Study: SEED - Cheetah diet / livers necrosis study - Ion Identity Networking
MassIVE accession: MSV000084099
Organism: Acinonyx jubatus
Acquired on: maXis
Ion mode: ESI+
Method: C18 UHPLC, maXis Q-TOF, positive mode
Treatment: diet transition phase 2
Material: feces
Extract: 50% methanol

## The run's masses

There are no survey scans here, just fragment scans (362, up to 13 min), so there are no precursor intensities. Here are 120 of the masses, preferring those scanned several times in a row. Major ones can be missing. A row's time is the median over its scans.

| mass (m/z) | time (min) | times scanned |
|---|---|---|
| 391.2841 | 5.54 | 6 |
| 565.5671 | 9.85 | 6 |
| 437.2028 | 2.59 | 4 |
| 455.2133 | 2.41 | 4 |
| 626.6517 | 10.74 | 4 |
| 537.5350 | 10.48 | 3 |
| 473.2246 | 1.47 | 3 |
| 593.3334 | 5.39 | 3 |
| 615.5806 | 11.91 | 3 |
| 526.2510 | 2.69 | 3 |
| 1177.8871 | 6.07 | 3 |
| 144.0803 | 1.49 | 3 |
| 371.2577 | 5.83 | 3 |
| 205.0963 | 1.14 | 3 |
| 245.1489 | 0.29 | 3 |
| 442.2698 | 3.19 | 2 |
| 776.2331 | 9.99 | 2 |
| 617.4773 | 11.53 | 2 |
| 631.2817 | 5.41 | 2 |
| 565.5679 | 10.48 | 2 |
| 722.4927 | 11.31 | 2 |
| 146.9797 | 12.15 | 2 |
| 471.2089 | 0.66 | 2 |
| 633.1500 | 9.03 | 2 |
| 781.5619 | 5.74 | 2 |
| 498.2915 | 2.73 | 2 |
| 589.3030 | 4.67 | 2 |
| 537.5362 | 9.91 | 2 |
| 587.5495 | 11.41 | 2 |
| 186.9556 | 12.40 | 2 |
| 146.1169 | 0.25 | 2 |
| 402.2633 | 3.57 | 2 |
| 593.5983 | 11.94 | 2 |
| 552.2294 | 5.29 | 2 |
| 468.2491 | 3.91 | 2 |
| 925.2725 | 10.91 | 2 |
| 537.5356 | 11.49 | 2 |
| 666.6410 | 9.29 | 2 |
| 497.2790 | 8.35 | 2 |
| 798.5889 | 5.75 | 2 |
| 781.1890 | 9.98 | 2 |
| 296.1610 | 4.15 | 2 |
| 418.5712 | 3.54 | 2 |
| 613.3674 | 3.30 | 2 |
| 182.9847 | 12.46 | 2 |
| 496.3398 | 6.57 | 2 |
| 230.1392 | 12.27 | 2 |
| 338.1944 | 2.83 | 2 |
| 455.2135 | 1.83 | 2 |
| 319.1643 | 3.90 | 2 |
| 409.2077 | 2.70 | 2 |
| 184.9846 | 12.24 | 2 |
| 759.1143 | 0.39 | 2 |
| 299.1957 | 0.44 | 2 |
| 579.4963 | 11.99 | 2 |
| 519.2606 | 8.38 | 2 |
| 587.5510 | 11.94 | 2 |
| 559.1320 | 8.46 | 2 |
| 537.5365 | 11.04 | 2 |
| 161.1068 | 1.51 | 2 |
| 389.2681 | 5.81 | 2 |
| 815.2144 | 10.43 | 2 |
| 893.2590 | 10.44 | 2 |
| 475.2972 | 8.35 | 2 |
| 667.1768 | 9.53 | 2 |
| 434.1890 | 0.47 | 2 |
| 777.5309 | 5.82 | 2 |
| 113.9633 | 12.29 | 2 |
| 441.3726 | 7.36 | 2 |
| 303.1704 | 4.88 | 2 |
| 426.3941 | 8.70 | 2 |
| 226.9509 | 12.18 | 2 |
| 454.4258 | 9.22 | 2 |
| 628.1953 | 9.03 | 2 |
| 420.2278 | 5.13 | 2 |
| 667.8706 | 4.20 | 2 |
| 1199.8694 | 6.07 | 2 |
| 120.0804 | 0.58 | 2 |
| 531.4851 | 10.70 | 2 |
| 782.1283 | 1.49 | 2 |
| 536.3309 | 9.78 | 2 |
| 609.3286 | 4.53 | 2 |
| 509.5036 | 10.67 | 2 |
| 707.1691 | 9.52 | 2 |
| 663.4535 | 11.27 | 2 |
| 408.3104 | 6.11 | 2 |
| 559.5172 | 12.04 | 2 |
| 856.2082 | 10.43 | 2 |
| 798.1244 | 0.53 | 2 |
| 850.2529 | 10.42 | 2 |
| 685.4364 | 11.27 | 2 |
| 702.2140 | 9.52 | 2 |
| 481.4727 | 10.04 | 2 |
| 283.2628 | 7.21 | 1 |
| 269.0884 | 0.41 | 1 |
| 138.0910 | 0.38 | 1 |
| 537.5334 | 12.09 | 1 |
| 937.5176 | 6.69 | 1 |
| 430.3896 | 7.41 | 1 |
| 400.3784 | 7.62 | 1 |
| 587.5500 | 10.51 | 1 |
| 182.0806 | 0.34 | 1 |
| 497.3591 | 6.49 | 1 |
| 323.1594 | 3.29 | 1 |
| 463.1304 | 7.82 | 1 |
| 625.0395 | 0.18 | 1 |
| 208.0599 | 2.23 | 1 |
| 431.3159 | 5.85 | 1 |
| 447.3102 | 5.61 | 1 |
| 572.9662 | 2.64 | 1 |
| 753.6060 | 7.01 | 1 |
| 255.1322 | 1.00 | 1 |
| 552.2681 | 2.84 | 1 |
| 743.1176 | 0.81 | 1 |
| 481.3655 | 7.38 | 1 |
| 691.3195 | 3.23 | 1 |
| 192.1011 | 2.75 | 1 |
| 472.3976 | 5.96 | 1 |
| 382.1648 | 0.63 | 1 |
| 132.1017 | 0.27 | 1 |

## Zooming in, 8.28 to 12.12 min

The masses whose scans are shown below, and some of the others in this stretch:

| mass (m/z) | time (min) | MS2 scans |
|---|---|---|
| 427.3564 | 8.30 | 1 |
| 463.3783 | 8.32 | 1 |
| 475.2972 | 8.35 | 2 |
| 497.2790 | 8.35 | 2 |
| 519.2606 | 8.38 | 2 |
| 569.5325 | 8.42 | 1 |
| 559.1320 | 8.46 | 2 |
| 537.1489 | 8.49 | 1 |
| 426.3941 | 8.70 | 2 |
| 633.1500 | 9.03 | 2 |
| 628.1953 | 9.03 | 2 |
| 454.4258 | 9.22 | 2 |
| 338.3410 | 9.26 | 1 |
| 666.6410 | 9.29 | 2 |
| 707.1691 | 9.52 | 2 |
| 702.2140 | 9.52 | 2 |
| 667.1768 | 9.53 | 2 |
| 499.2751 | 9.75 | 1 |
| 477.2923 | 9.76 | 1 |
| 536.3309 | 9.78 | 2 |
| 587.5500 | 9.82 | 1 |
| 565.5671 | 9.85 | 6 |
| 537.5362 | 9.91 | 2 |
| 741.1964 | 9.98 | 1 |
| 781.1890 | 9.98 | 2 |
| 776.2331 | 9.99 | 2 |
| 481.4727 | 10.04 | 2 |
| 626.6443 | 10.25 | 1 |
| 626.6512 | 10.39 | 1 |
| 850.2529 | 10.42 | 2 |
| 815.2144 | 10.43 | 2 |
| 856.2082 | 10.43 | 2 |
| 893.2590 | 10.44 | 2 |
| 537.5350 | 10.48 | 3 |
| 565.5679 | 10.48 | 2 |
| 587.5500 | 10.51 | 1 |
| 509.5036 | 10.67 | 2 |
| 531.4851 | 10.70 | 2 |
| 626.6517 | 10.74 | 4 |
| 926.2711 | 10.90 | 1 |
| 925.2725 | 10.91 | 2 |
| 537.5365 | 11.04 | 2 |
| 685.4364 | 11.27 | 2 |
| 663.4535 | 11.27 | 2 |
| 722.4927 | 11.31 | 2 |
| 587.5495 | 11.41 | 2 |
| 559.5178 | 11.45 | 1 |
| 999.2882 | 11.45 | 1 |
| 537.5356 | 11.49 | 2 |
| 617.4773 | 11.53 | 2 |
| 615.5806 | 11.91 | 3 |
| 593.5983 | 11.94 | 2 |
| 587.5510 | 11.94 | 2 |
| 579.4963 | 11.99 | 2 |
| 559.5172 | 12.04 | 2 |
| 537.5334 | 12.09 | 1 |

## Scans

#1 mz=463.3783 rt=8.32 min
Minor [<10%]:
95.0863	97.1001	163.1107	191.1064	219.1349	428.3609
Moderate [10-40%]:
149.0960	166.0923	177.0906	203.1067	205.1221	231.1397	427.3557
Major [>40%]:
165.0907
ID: Tentatively Cc1c(C)c2c(c(C)c1O)CCC(C)(CCCC(C)CCCC(C)(O)CCCC(C)(C)O)O2 or a related isomer (C29H50O4, [M+H]+). Class: Prenol lipids.
Assigned peaks: m/z 427.3557 C29H47O2+ (2 H2O lost) | m/z 205.1221 C13H17O2+ | m/z 203.1067 C13H15O2+ | m/z 191.1064 C12H15O2+ | m/z 177.0906 C11H13O2+ | m/z 165.0907 C10H13O2+ | m/z 163.1107 C11H15O+ | m/z 149.0960 C10H13O+ | m/z 97.1001 C7H13+
Candidates for C29H50O4 [M+H]+, with the chance of each: 0.37 Cc1c(C)c2c(c(C)c1O)CCC(C)(CCCC(C)CCCC(C)(O)CCCC(C)(C)O)O2 | 0.10 CC1=C(C)C(=O)C(CCC(C)(O)CCCC(C)CCCC(C)CCCC(C)(C)O)=C(C)C1=O | 0.09 Cc1c(C)c2c(c(C)c1O)CCC(C)(CCCC(C)CC(O)CC(C)CCCC(C)(C)O)O2 | 0.04 Cc1c(C)c2c(c(C)c1O)CC(O)C(C)(CCCC(C)CCCC(C)CCCC(C)CO)O2 (in silico) | 0.40 not listed

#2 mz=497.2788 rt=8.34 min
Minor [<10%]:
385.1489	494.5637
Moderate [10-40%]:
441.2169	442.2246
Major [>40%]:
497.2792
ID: Tentative composition C28H43NaO4P+. Another ion of the same compound would help confirm this.
Assigned peaks: m/z 497.2792 C28H43NaO4P+ (precursor) | m/z 442.2246 C24H36NaO4P+• | m/z 441.2169 C24H35NaO4P+ (C4H8 lost)

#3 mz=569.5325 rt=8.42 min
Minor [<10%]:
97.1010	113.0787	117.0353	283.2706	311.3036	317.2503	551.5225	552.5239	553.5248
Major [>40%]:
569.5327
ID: Reads as inorganic or metal-containing ion. A better scan would help confirm this.

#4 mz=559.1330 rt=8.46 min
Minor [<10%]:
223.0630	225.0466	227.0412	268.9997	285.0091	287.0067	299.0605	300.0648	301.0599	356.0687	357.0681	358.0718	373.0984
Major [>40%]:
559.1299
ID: Reads as siloxane background ion. A better scan would help confirm this.

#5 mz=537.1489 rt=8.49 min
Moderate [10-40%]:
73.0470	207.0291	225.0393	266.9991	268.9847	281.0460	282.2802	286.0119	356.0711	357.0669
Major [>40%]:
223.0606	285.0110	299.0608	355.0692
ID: Reads as siloxane background ion.

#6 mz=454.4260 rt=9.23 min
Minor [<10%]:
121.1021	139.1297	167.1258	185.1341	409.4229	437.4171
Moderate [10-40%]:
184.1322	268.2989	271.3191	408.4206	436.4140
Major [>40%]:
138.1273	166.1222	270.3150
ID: Tentatively 10-(octadecylamino)-10-oxodecanoic acid, CCCCCCCCCCCCCCCCCCNC(=O)CCCCCCCCC(=O)O or a related isomer (C28H55NO3, [M+H]+). Class: Fatty Acyls.
Assigned peaks: m/z 436.4140 C28H54NO2+ (H2O lost) | m/z 408.4206 C27H54NO+ (CH2O2 lost) | m/z 270.3150 C18H40N+ | m/z 268.2989 C18H38N+ | m/z 184.1322 C10H18NO2+ | m/z 166.1222 C10H16NO+ | m/z 138.1273 C9H16N+

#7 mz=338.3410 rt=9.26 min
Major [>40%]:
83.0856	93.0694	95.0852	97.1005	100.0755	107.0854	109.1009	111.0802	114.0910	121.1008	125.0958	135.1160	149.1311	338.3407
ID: Likely formula C22H43NO ([M+H]+, ion C22H44NO+). Class: Fatty Acyls.
Assigned peaks: m/z 338.3407 C22H44NO+ (precursor) | m/z 149.1311 C11H17+ | m/z 135.1160 C10H15+ | m/z 125.0958 C8H13O+ | m/z 121.1008 C9H13+ | m/z 114.0910 C6H12NO+ | m/z 111.0802 C7H11O+ | m/z 109.1009 C8H13+ | m/z 107.0854 C8H11+ | m/z 100.0755 C5H10NO+ | m/z 97.1005 C7H13+ | m/z 95.0852 C7H11+ | m/z 93.0694 C7H9+ | m/z 83.0856 C6H11+

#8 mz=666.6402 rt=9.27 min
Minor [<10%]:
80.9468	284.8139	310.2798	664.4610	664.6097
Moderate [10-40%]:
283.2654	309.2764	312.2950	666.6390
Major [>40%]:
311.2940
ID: Reads as siloxane background ion. A better scan would help confirm this.

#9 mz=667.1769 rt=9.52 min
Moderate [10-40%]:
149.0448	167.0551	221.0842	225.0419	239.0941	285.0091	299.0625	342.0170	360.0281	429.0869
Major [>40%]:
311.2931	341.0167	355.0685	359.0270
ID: Reads as siloxane background ion.

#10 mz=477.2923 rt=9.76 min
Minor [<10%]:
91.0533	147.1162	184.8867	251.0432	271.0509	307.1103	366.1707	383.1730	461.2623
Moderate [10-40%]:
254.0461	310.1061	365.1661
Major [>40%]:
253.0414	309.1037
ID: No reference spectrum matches. No confident formula. Fragments with one fitting formula: 147.1162 C11H15+, 91.0533 C7H7+.

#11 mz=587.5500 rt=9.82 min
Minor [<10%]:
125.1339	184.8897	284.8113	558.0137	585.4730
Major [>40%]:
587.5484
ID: Composition C36H72N2NaO2+; not identified further. Another ion of the same compound would help confirm this.

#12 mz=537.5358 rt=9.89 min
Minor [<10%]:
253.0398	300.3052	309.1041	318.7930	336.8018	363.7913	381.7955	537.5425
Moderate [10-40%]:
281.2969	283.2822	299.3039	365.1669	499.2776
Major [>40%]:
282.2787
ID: [M+H]+ of C34H68N2O2; probably N-[2-(hexadecanoylamino)ethyl]hexadecanamide, CCCCCCCCCCCCCCCC(=O)NCCNC(=O)CCCCCCCCCCCCCCC or a near isomer. Class: Fatty Acyls.
Assigned peaks: m/z 299.3039 C18H39N2O+ | m/z 282.2787 C18H36NO+

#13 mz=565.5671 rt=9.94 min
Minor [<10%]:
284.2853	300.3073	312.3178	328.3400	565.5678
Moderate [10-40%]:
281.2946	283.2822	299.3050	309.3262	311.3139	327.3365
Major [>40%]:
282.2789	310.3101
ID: [M+H]+ of C36H72N2O2; probably N-[2-(hexadecanoylamino)ethyl]octadecanamide, CCCCCCCCCCCCCCCCCC(=O)NCCNC(=O)CCCCCCCCCCCCCCC or a near isomer. Class: Fatty Acyls.
Assigned peaks: m/z 565.5678 C36H73N2O2+ (precursor) | m/z 327.3365 C20H43N2O+ | m/z 310.3101 C20H40NO+ | m/z 309.3262 C20H41N2+ | m/z 299.3050 C18H39N2O+ | m/z 282.2789 C18H36NO+ | m/z 281.2946 C18H37N2+

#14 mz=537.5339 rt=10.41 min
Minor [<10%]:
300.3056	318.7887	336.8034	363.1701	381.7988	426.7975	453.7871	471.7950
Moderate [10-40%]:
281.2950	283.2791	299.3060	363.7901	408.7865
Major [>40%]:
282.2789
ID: Tentatively N-[2-(hexadecanoylamino)ethyl]hexadecanamide, CCCCCCCCCCCCCCCC(=O)NCCNC(=O)CCCCCCCCCCCCCCC or a related isomer (C34H68N2O2, [M+H]+). Class: Fatty Acyls.
Assigned peaks: m/z 299.3060 C18H39N2O+ | m/z 282.2789 C18H36NO+ | m/z 281.2950 C18H37N2+

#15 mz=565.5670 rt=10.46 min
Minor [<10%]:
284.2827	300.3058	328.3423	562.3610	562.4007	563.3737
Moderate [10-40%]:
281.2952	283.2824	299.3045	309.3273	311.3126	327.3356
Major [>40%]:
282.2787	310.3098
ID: [M+H]+ of C36H72N2O2; probably N-[2-(hexadecanoylamino)ethyl]octadecanamide, CCCCCCCCCCCCCCCCCC(=O)NCCNC(=O)CCCCCCCCCCCCCCC or a near isomer. Class: Fatty Acyls.
Assigned peaks: m/z 327.3356 C20H43N2O+ | m/z 310.3098 C20H40NO+ | m/z 309.3273 C20H41N2+ | m/z 299.3045 C18H39N2O+ | m/z 282.2787 C18H36NO+ | m/z 281.2952 C18H37N2+

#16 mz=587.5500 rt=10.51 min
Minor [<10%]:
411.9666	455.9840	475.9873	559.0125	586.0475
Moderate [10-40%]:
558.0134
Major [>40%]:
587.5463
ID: Comes out with scan 15, and together they fit one molecule, C36H72N2O2, as [M+H]+ there and [M+Na]+ here. The ion is then C36H72N2NaO2+.

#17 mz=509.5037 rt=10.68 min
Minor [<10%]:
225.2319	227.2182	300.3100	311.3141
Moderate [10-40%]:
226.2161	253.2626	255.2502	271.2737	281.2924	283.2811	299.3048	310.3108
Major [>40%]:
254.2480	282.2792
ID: Tentatively N-[2-(tetradecanoylamino)ethyl]hexadecanamide, CCCCCCCCCCCCCCCC(=O)NCCNC(=O)CCCCCCCCCCCCC or a related isomer (C32H64N2O2, [M+H]+). Class: Fatty Acyls.
Assigned peaks: m/z 310.3108 C20H40NO+ | m/z 299.3048 C18H39N2O+ | m/z 282.2792 C18H36NO+ | m/z 271.2737 C16H35N2O+ | m/z 254.2480 C16H32NO+ | m/z 253.2626 C16H33N2+ | m/z 226.2161 C14H28NO+

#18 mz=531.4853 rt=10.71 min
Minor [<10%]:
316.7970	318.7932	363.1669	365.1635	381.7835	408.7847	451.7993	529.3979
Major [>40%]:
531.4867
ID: Appears at about the same time as scan 17, and together they fit one molecule, C32H64N2O2, as [M+H]+ there and [M+Na]+ here. That would make the ion C32H64N2NaO2+.

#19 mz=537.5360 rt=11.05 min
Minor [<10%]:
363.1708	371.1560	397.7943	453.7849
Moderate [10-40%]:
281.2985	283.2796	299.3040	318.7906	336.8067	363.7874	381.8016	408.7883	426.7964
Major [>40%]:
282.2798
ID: Tentatively N-[2-(hexadecanoylamino)ethyl]hexadecanamide, CCCCCCCCCCCCCCCC(=O)NCCNC(=O)CCCCCCCCCCCCCCC or a related isomer (C34H68N2O2, [M+H]+). Class: Fatty Acyls.
Assigned peaks: m/z 299.3040 C18H39N2O+ | m/z 282.2798 C18H36NO+

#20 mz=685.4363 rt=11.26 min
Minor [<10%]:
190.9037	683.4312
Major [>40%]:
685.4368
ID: Composition C42H63NaO4P+; not identified further. Another ion of the same compound would help confirm this.

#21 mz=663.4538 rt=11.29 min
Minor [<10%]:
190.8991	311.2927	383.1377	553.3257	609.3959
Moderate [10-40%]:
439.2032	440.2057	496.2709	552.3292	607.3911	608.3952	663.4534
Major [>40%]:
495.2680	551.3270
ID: C42H63O4P, seen as [M+H]+. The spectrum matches Tris(2,4-di-tert-butylphenyl)phosphate, O(c1ccc(C(C)(C)C)cc1C(C)(C)C)P(=O)(Oc1ccc(C(C)(C)C)cc1C(C)(C)C)Oc1ccc(C(C)(C)C)cc1C(C)(C)C (MSI level 2). Compound class: Organic phosphoric acids and derivatives.
Assigned peaks: m/z 663.4534 C42H64O4P+ (precursor) | m/z 607.3911 C38H56O4P+ (C4H8 lost) | m/z 551.3270 C34H48O4P+ | m/z 439.2032 C26H32O4P+ | m/z 383.1377 C22H24O4P+

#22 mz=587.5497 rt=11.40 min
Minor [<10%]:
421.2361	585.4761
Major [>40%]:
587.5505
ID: Reads as inorganic or metal-containing ion. A better scan would help confirm this.

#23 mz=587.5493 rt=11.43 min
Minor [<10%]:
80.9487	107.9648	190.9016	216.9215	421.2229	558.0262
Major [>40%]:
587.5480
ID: Reads as inorganic or metal-containing ion.

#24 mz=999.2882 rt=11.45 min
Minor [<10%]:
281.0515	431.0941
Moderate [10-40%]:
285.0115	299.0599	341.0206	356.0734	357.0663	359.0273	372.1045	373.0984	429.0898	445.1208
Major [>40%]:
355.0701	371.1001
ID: Reads as siloxane background ion.

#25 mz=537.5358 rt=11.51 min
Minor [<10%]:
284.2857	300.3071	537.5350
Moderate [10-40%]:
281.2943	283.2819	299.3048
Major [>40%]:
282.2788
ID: Tentatively N-[2-(hexadecanoylamino)ethyl]hexadecanamide, CCCCCCCCCCCCCCCC(=O)NCCNC(=O)CCCCCCCCCCCCCCC or a related isomer (C34H68N2O2, [M+H]+). Class: Fatty Acyls.
Assigned peaks: m/z 537.5350 C34H69N2O2+ (precursor) | m/z 299.3048 C18H39N2O+ | m/z 282.2788 C18H36NO+ | m/z 281.2943 C18H37N2+

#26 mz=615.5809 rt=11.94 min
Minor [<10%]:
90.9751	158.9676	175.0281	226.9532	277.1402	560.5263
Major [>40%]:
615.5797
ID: Composition C38H76N2NaO2+; not identified further. Another ion of the same compound would help confirm this.

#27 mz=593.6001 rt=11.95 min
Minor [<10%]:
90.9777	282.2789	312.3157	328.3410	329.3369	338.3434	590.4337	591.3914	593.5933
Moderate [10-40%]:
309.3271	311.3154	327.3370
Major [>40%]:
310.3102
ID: [M+H]+ of C38H76N2O2; probably CCCCCCCCCCCCCCCCCC(=O)NCCNC(=O)CCCCCCCCCCCCCCCCC or a near isomer. Class: Fatty Acyls.
Assigned peaks: m/z 593.5933 C38H77N2O2+ (precursor) | m/z 327.3370 C20H43N2O+ | m/z 310.3102 C20H40NO+ | m/z 309.3271 C20H41N2+

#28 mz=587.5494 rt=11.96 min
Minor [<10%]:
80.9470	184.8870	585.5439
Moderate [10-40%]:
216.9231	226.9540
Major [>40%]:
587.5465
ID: Reads as inorganic or metal-containing ion.

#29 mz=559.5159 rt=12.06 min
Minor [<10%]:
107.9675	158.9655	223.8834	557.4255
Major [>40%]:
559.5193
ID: Composition C34H68N2NaO2+; not identified further. Another ion of the same compound would help confirm this.

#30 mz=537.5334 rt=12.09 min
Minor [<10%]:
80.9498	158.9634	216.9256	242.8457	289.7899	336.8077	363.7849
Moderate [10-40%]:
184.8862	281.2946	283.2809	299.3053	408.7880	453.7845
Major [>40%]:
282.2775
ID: Tentatively N-[2-(hexadecanoylamino)ethyl]hexadecanamide, CCCCCCCCCCCCCCCC(=O)NCCNC(=O)CCCCCCCCCCCCCCC or a related isomer (C34H68N2O2, [M+H]+). Class: Fatty Acyls.
Assigned peaks: m/z 299.3053 C18H39N2O+ | m/z 282.2775 C18H36NO+ | m/z 281.2946 C18H37N2+

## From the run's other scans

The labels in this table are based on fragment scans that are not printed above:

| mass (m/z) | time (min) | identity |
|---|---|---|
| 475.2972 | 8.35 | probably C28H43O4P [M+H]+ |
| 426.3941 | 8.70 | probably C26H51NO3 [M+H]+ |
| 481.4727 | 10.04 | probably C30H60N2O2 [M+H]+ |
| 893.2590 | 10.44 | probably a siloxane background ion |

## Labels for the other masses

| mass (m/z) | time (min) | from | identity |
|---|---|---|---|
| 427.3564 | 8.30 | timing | probably [M+H-2H2O]+ of the molecule that gives 463.3783 (C29H50O4) |
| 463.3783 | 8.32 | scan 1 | tentatively Cc1c(C)c2c(c(C)c1O)CCC(C)(CCCC(C)CCCC(C)(O)CCCC(C)(C)O)O2 or an isomer, C29H50O4 [M+H]+ |
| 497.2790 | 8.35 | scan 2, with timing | probably [M+Na]+ of the molecule that gives 475.2972 (C28H43O4P) |
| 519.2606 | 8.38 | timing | probably [M+2Na-H]+ of the molecule that gives 475.2972 (C28H43O4P) |
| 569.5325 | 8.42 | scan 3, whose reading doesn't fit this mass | not assigned |
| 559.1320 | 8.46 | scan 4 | probably a siloxane background ion |
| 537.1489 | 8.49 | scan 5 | probably a siloxane background ion |
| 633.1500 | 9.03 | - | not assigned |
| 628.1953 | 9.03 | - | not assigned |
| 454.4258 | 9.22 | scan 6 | tentatively 10-(octadecylamino)-10-oxodecanoic acid or an isomer, C28H55NO3 [M+H]+, usually a lab contaminant |
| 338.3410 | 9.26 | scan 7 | probably C22H43NO [M+H]+ |
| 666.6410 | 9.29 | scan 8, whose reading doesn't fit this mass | not assigned |
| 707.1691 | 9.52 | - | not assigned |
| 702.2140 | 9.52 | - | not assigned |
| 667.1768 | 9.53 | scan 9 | probably a siloxane background ion |
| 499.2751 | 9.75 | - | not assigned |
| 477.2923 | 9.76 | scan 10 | not assigned |
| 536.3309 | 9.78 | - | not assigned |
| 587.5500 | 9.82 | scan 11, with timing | probably [M+Na]+ of the molecule that gives 565.5671 (likely N-[2-(hexadecanoylamino)ethyl]octadecanamide or an isomer), usually a lab contaminant |
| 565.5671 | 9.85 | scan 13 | likely N-[2-(hexadecanoylamino)ethyl]octadecanamide or an isomer, C36H72N2O2 [M+H]+, usually a lab contaminant |
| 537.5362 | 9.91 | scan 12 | likely N-[2-(hexadecanoylamino)ethyl]hexadecanamide or an isomer, C34H68N2O2 [M+H]+, usually a lab contaminant |
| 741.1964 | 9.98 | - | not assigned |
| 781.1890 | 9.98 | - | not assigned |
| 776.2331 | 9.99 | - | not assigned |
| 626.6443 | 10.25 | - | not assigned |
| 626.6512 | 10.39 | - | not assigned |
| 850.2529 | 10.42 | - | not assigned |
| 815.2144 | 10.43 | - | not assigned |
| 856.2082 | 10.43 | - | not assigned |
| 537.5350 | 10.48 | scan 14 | tentatively N-[2-(hexadecanoylamino)ethyl]hexadecanamide or an isomer, C34H68N2O2 [M+H]+, usually a lab contaminant |
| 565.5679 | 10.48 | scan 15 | likely N-[2-(hexadecanoylamino)ethyl]octadecanamide or an isomer, C36H72N2O2 [M+H]+, usually a lab contaminant |
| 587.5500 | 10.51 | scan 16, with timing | probably [M+Na]+ of the molecule that gives 565.5679 (likely N-[2-(hexadecanoylamino)ethyl]octadecanamide or an isomer), usually a lab contaminant |
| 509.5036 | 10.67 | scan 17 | tentatively N-[2-(tetradecanoylamino)ethyl]hexadecanamide or an isomer, C32H64N2O2 [M+H]+, usually a lab contaminant |
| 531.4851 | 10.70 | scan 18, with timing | probably [M+Na]+ of the molecule that gives 509.5036 (C32H64N2O2), usually a lab contaminant |
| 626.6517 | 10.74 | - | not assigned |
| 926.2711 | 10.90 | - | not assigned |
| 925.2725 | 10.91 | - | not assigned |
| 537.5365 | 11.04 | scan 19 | tentatively N-[2-(hexadecanoylamino)ethyl]hexadecanamide or an isomer, C34H68N2O2 [M+H]+, usually a lab contaminant |
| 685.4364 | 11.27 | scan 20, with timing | probably [M+Na]+ of the molecule that gives 663.4535 (putatively Tris(2,4-di-tert-butylphenyl)phosphate), usually a lab contaminant |
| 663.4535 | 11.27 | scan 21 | putatively Tris(2,4-di-tert-butylphenyl)phosphate, C42H63O4P [M+H]+, usually a lab contaminant |
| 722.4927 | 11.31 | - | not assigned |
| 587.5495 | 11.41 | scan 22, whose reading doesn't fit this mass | not assigned |
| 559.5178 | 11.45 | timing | probably [M+Na]+ of the molecule that gives 537.5356 (tentatively N-[2-(hexadecanoylamino)ethyl]hexadecanamide or an isomer), usually a lab contaminant |
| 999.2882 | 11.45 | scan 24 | probably a siloxane background ion |
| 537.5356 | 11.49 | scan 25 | tentatively N-[2-(hexadecanoylamino)ethyl]hexadecanamide or an isomer, C34H68N2O2 [M+H]+, usually a lab contaminant |
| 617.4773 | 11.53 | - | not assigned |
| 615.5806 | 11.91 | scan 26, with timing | probably [M+Na]+ of the molecule that gives 593.5983 (C38H76N2O2), usually a lab contaminant |
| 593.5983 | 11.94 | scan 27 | likely CCCCCCCCCCCCCCCCCC(=O)NCCNC(=O)CCCCCCCCCCCCCCCCC or an isomer, C38H76N2O2 [M+H]+, usually a lab contaminant |
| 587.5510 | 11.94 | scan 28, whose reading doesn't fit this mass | not assigned |
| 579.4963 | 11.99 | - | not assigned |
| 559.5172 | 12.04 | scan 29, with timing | probably [M+Na]+ of the molecule that gives 537.5334 (tentatively N-[2-(hexadecanoylamino)ethyl]hexadecanamide or an isomer), usually a lab contaminant |
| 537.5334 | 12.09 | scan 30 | tentatively N-[2-(hexadecanoylamino)ethyl]hexadecanamide or an isomer, C34H68N2O2 [M+H]+, usually a lab contaminant |

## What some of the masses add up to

- At 8.32 min, 2 masses probably come from one molecule, tentatively Cc1c(C)c2c(c(C)c1O)CCC(C)(CCCC(C)CCCC(C)(O)CCCC(C)(C)O)O2 or an isomer (C29H50O4): 463.3783 [M+H]+ and 427.3564 [M+H-2H2O]+.
- At 8.35 min, 3 masses probably come from one molecule, C28H43O4P: 475.2972 [M+H]+, 497.2790 [M+Na]+ and 519.2606 [M+2Na-H]+.
- At 9.85 min, 2 masses probably come from one molecule, likely N-[2-(hexadecanoylamino)ethyl]octadecanamide or an isomer (C36H72N2O2), usually a lab contaminant: 565.5671 [M+H]+ and 587.5500 [M+Na]+.
- At 10.48 min, 2 masses probably come from one molecule, likely N-[2-(hexadecanoylamino)ethyl]octadecanamide or an isomer (C36H72N2O2), usually a lab contaminant: 565.5679 [M+H]+ and 587.5500 [M+Na]+.
- At 10.67 min, 2 masses probably come from one molecule, tentatively N-[2-(tetradecanoylamino)ethyl]hexadecanamide or an isomer (C32H64N2O2), usually a lab contaminant: 509.5036 [M+H]+ and 531.4851 [M+Na]+.
- At 11.27 min, 2 masses probably come from one molecule, putatively Tris(2,4-di-tert-butylphenyl)phosphate (C42H63O4P), usually a lab contaminant: 663.4535 [M+H]+ and 685.4364 [M+Na]+.
- At 11.49 min, 2 masses probably come from one molecule, tentatively N-[2-(hexadecanoylamino)ethyl]hexadecanamide or an isomer (C34H68N2O2), usually a lab contaminant: 537.5356 [M+H]+ and 559.5178 [M+Na]+.
- At 11.94 min, 2 masses probably come from one molecule, likely CCCCCCCCCCCCCCCCCC(=O)NCCNC(=O)CCCCCCCCCCCCCCCCC or an isomer (C38H76N2O2), usually a lab contaminant: 593.5983 [M+H]+ and 615.5806 [M+Na]+.
- At 12.09 min, 2 masses probably come from one molecule, tentatively N-[2-(hexadecanoylamino)ethyl]hexadecanamide or an isomer (C34H68N2O2), usually a lab contaminant: 537.5334 [M+H]+ and 559.5172 [M+Na]+.